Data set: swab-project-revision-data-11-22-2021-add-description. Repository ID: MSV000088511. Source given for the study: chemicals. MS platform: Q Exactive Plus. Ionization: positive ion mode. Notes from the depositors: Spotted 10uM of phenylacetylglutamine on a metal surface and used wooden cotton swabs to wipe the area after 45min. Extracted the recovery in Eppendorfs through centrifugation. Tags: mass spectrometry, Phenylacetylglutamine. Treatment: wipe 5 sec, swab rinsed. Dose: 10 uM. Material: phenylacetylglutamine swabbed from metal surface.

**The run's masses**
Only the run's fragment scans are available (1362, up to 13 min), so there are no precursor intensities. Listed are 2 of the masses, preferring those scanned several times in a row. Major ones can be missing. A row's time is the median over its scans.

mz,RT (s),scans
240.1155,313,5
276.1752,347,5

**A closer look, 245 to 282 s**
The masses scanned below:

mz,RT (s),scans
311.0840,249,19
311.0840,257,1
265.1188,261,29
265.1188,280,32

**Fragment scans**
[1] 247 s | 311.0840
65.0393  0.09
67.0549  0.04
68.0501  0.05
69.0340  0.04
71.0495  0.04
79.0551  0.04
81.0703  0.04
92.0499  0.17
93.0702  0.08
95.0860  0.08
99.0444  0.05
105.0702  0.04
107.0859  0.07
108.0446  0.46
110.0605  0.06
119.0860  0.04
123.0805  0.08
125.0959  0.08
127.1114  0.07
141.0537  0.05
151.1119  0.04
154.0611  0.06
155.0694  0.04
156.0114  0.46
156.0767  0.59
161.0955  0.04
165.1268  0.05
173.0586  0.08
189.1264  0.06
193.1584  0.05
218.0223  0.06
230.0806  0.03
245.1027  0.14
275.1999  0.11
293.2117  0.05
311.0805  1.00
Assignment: Likely Sulfadimethoxine, COc1cc(NS(=O)(=O)c2ccc(N)cc2)nc(OC)n1 or a close isomer (C12H14N4O4S, [M+H]+).
Candidates for C12H14N4O4S [M+H]+, with the chance of each:
  Sulfadimethoxine, COc1cc(NS(=O)(=O)c2ccc(N)cc2)nc(OC)n1: 0.37
  Sulfadoxine, COc1ncnc(NS(=O)(=O)c2ccc(N)cc2)c1OC: 0.11
  sulphamoprine, COc1cc(OC)nc(NS(=O)(=O)c2ccc(N)cc2)n1: 0.04
  not listed: 0.48

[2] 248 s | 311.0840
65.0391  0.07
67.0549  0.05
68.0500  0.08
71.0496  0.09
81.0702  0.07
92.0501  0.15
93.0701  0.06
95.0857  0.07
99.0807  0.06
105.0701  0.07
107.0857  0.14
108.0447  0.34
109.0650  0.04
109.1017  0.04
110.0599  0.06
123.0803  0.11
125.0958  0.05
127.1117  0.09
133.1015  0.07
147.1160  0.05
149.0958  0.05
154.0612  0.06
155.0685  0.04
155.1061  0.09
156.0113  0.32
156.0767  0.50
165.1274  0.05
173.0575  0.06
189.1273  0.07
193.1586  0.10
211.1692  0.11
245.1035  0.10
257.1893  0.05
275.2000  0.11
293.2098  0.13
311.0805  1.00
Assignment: Assigned product ions: 156.0767 C6H10N3O2+, 156.0113 C6H6NO2S+, 108.0447 C6H6NO+. Likely Sulfadimethoxine, COc1cc(NS(=O)(=O)c2ccc(N)cc2)nc(OC)n1 or a close isomer (C12H14N4O4S, [M+H]+).
Candidates for C12H14N4O4S [M+H]+, with the chance of each:
  Sulfadimethoxine, COc1cc(NS(=O)(=O)c2ccc(N)cc2)nc(OC)n1: 0.36
  Sulfadoxine, COc1ncnc(NS(=O)(=O)c2ccc(N)cc2)c1OC: 0.11
  sulphamoprine, COc1cc(OC)nc(NS(=O)(=O)c2ccc(N)cc2)n1: 0.04
  not listed: 0.49

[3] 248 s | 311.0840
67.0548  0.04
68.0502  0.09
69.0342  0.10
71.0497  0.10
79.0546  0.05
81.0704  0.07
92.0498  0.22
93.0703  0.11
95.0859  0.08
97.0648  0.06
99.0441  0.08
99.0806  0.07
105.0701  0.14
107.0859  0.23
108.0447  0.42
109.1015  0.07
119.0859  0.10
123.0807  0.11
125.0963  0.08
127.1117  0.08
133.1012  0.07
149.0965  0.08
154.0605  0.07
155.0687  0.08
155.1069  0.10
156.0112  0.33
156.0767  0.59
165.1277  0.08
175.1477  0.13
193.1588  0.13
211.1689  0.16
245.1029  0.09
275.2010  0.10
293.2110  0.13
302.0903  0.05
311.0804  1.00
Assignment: Peaks explained: 156.0767 C6H10N3O2+, 156.0112 C6H6NO2S+, 108.0447 C6H6NO+, 107.0859 C8H11+, 105.0701 C8H9+, 92.0498 C6H6N+. Likely Sulfadimethoxine, COc1cc(NS(=O)(=O)c2ccc(N)cc2)nc(OC)n1 or a close isomer (C12H14N4O4S, [M+H]+).
Candidates for C12H14N4O4S [M+H]+, with the chance of each:
  Sulfadimethoxine, COc1cc(NS(=O)(=O)c2ccc(N)cc2)nc(OC)n1: 0.34
  Sulfadoxine, COc1ncnc(NS(=O)(=O)c2ccc(N)cc2)c1OC: 0.11
  sulphamoprine, COc1cc(OC)nc(NS(=O)(=O)c2ccc(N)cc2)n1: 0.04
  not listed: 0.51

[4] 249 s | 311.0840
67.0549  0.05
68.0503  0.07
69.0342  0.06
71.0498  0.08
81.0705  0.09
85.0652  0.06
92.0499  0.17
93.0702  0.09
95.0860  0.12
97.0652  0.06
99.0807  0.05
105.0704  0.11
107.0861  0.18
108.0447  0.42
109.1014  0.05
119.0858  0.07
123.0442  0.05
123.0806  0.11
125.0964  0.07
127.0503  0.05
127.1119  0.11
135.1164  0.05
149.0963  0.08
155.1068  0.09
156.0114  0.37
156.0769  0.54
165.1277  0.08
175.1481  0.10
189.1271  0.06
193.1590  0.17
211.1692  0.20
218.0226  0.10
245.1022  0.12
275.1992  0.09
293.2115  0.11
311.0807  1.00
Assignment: Low-mass fragments fit 108.0447 C6H6NO+, 107.0861 C8H11+, 105.0704 C8H9+, 95.0860 C7H11+, 92.0499 C6H6N+.

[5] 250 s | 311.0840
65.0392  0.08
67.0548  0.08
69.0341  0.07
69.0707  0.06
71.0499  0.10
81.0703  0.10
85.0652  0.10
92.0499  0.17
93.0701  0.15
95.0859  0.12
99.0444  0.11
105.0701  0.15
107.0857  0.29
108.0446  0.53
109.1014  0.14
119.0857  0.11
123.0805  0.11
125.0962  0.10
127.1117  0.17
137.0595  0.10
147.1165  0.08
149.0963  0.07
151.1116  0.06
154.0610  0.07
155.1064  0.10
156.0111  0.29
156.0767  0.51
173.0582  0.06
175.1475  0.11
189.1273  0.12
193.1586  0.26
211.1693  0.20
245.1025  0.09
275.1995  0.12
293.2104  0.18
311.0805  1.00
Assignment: Low-mass fragments fit 108.0446 C6H6NO+, 107.0857 C8H11+, 105.0701 C8H9+, 93.0701 C7H9+, 92.0499 C6H6N+.

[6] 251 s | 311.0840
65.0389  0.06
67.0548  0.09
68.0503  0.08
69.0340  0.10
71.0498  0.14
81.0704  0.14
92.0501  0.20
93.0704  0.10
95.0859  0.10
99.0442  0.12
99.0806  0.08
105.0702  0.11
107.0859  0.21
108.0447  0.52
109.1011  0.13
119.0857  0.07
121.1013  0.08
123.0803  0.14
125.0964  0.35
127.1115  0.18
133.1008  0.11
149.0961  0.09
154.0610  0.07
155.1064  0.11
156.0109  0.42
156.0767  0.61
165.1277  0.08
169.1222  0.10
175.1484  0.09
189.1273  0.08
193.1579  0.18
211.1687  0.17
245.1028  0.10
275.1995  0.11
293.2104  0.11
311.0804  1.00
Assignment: Fragment formulas: 156.0767 C6H10N3O2+, 156.0109 C6H6NO2S+, 125.0964 C8H13O+, 108.0447 C6H6NO+. [M+H]+ of C12H14N4O4S; a weak lead is Sulfadimethoxine, COc1cc(NS(=O)(=O)c2ccc(N)cc2)nc(OC)n1 or something close to it.
Candidates for C12H14N4O4S [M+H]+, with the chance of each:
  Sulfadimethoxine, COc1cc(NS(=O)(=O)c2ccc(N)cc2)nc(OC)n1: 0.44
  Sulfadoxine, COc1ncnc(NS(=O)(=O)c2ccc(N)cc2)c1OC: 0.09
  not listed: 0.47

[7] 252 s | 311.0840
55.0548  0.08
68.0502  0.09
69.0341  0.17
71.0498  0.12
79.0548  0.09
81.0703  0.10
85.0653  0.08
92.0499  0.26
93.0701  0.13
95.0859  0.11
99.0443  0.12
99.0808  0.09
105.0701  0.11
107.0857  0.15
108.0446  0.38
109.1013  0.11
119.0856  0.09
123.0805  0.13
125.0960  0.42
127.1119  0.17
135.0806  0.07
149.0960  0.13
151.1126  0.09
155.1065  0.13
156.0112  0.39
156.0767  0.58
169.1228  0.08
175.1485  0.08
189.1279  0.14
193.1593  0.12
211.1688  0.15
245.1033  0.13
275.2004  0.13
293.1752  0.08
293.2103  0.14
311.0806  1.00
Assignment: [M+H]+ of C12H14N4O4S; a weak lead is Sulfadimethoxine, COc1cc(NS(=O)(=O)c2ccc(N)cc2)nc(OC)n1 or something close to it.
Candidates for C12H14N4O4S [M+H]+, with the chance of each:
  Sulfadimethoxine, COc1cc(NS(=O)(=O)c2ccc(N)cc2)nc(OC)n1: 0.44
  Sulfadoxine, COc1ncnc(NS(=O)(=O)c2ccc(N)cc2)c1OC: 0.09
  not listed: 0.47

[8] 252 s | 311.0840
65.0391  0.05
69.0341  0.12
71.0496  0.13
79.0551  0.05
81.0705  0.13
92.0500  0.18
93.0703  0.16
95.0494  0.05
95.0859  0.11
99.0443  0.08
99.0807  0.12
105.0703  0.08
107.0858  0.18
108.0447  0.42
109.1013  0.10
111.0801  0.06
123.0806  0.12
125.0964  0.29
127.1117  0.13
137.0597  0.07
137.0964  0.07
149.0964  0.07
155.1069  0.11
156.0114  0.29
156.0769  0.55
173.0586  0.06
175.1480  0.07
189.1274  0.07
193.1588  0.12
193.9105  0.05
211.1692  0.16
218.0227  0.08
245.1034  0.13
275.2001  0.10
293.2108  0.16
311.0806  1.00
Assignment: [M+H]+ of C12H14N4O4S; a weak lead is Sulfadimethoxine, COc1cc(NS(=O)(=O)c2ccc(N)cc2)nc(OC)n1 or something close to it.
Candidates for C12H14N4O4S [M+H]+, with the chance of each:
  Sulfadimethoxine, COc1cc(NS(=O)(=O)c2ccc(N)cc2)nc(OC)n1: 0.43
  Sulfadoxine, COc1ncnc(NS(=O)(=O)c2ccc(N)cc2)c1OC: 0.09
  not listed: 0.48

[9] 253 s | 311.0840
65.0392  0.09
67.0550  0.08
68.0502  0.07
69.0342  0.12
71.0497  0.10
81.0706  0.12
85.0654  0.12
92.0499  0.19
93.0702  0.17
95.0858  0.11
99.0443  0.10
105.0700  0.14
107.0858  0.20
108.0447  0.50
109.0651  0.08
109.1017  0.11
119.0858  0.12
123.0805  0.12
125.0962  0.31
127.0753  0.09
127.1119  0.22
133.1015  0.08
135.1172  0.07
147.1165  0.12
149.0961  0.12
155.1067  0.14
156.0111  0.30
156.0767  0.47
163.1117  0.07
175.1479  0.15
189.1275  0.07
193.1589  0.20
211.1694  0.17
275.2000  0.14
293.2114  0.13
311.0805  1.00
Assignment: Low-mass fragments fit 108.0447 C6H6NO+, 107.0858 C8H11+, 105.0700 C8H9+, 93.0702 C7H9+, 92.0499 C6H6N+.

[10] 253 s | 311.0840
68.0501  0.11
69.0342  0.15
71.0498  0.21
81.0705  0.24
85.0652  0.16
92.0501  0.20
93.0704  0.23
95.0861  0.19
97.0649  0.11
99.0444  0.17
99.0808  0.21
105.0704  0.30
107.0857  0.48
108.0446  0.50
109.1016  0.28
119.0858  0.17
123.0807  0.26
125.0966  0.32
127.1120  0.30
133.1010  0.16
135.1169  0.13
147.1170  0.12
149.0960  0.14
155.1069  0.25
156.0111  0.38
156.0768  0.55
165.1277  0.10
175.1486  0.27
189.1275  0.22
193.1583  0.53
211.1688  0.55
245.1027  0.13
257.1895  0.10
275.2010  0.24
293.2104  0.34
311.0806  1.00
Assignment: Low-mass fragments fit 109.1016 C8H13+, 108.0446 C6H6NO+, 107.0857 C8H11+, 105.0704 C8H9+, 81.0705 C6H9+.

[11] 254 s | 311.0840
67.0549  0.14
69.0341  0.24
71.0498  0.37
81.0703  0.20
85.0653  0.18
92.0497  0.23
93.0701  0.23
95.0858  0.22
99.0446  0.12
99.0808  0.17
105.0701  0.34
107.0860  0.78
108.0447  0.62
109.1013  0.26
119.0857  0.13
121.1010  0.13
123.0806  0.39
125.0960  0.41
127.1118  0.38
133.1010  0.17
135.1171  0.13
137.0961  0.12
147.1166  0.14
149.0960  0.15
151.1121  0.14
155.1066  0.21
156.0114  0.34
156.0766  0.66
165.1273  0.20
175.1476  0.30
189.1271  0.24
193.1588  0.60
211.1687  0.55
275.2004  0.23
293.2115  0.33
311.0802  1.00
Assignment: Low-mass fragments fit 109.1013 C8H13+, 108.0447 C6H6NO+, 107.0860 C8H11+, 105.0701 C8H9+, 71.0498 C4H7O+. Tentative formulas, best first: C8H15N4O9+ 0.17.

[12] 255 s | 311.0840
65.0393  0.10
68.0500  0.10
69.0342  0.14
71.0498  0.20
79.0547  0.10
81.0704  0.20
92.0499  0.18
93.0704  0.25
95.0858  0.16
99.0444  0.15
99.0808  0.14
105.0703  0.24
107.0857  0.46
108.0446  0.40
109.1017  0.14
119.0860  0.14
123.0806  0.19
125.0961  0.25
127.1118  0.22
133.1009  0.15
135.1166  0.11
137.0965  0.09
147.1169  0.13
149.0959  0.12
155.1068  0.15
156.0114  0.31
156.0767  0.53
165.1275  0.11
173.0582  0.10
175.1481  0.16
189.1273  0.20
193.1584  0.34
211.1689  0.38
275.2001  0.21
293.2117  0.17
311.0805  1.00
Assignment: Low-mass fragments fit 108.0446 C6H6NO+, 107.0857 C8H11+, 105.0703 C8H9+, 93.0704 C7H9+, 81.0704 C6H9+.

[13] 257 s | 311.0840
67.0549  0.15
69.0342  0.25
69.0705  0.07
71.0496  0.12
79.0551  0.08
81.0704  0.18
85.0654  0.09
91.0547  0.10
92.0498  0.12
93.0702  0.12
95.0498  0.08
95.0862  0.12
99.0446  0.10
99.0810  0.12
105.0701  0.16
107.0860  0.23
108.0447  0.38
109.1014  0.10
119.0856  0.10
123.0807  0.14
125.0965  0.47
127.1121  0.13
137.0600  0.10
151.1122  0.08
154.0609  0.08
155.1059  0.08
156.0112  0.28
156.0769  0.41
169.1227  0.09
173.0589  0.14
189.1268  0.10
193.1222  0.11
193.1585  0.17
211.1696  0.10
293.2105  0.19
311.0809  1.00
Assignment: Low-mass fragments fit 108.0447 C6H6NO+, 107.0860 C8H11+, 105.0701 C8H9+, 92.0498 C6H6N+, 81.0704 C6H9+. Tentative formulas, best first: C8H15N4O9+ 0.16.

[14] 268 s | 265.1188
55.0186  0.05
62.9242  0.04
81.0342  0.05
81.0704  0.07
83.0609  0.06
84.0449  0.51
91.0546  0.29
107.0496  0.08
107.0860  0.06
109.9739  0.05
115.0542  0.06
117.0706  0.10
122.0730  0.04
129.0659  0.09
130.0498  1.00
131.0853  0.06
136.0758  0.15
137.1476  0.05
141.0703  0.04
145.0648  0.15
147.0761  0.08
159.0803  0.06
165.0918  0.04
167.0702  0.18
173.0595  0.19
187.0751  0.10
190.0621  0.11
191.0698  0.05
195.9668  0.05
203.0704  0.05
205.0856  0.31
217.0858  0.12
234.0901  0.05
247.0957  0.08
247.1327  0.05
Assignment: Losses from the precursor: C5H7NO3 to 136.0758. [M+H]+ of C13H16N2O4, probably Phenylacetylglutamine, NC(=O)CCC(NC(=O)Cc1ccccc1)C(=O)O. Likely class: Carboxylic acids and derivatives.
Candidates for C13H16N2O4 [M+H]+, with the chance of each:
  Phenylacetylglutamine, NC(=O)CCC(NC(=O)Cc1ccccc1)C(=O)O: 0.86
  not listed: 0.14

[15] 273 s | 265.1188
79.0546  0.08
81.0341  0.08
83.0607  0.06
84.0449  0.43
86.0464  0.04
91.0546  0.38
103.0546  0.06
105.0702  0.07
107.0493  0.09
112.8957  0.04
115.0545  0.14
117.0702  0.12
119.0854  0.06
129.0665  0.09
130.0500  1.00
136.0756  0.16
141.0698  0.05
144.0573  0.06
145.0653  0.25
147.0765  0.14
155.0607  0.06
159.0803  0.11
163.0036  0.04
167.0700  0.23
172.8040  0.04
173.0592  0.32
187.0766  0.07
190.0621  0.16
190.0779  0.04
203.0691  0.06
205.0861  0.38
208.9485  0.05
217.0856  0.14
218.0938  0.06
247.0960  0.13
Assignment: Losses from the precursor: C5H7NO3 to 136.0756. Peaks explained: 130.0500 C5H8NO3+, 91.0546 C7H7+, 84.0449 C4H6NO+. [M+H]+ of C13H16N2O4, probably Phenylacetylglutamine, NC(=O)CCC(NC(=O)Cc1ccccc1)C(=O)O. Likely class: Carboxylic acids and derivatives.
Candidates for C13H16N2O4 [M+H]+, with the chance of each:
  Phenylacetylglutamine, NC(=O)CCC(NC(=O)Cc1ccccc1)C(=O)O: 0.85
  not listed: 0.15

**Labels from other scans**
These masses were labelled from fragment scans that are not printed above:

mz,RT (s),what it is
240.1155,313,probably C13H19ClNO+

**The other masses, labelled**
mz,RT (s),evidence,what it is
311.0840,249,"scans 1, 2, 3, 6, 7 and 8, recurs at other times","likely Sulfadimethoxine or an isomer, C12H14N4O4S [M+H]+, often an added standard (perhaps background, or a peak's tail)"
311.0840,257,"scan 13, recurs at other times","no label (perhaps background, or a peak's tail)"
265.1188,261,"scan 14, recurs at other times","likely Phenylacetylglutamine, C13H16N2O4 [M+H]+ (perhaps background, or a peak's tail)"
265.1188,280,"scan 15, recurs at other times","likely Phenylacetylglutamine, C13H16N2O4 [M+H]+ (perhaps background, or a peak's tail)"
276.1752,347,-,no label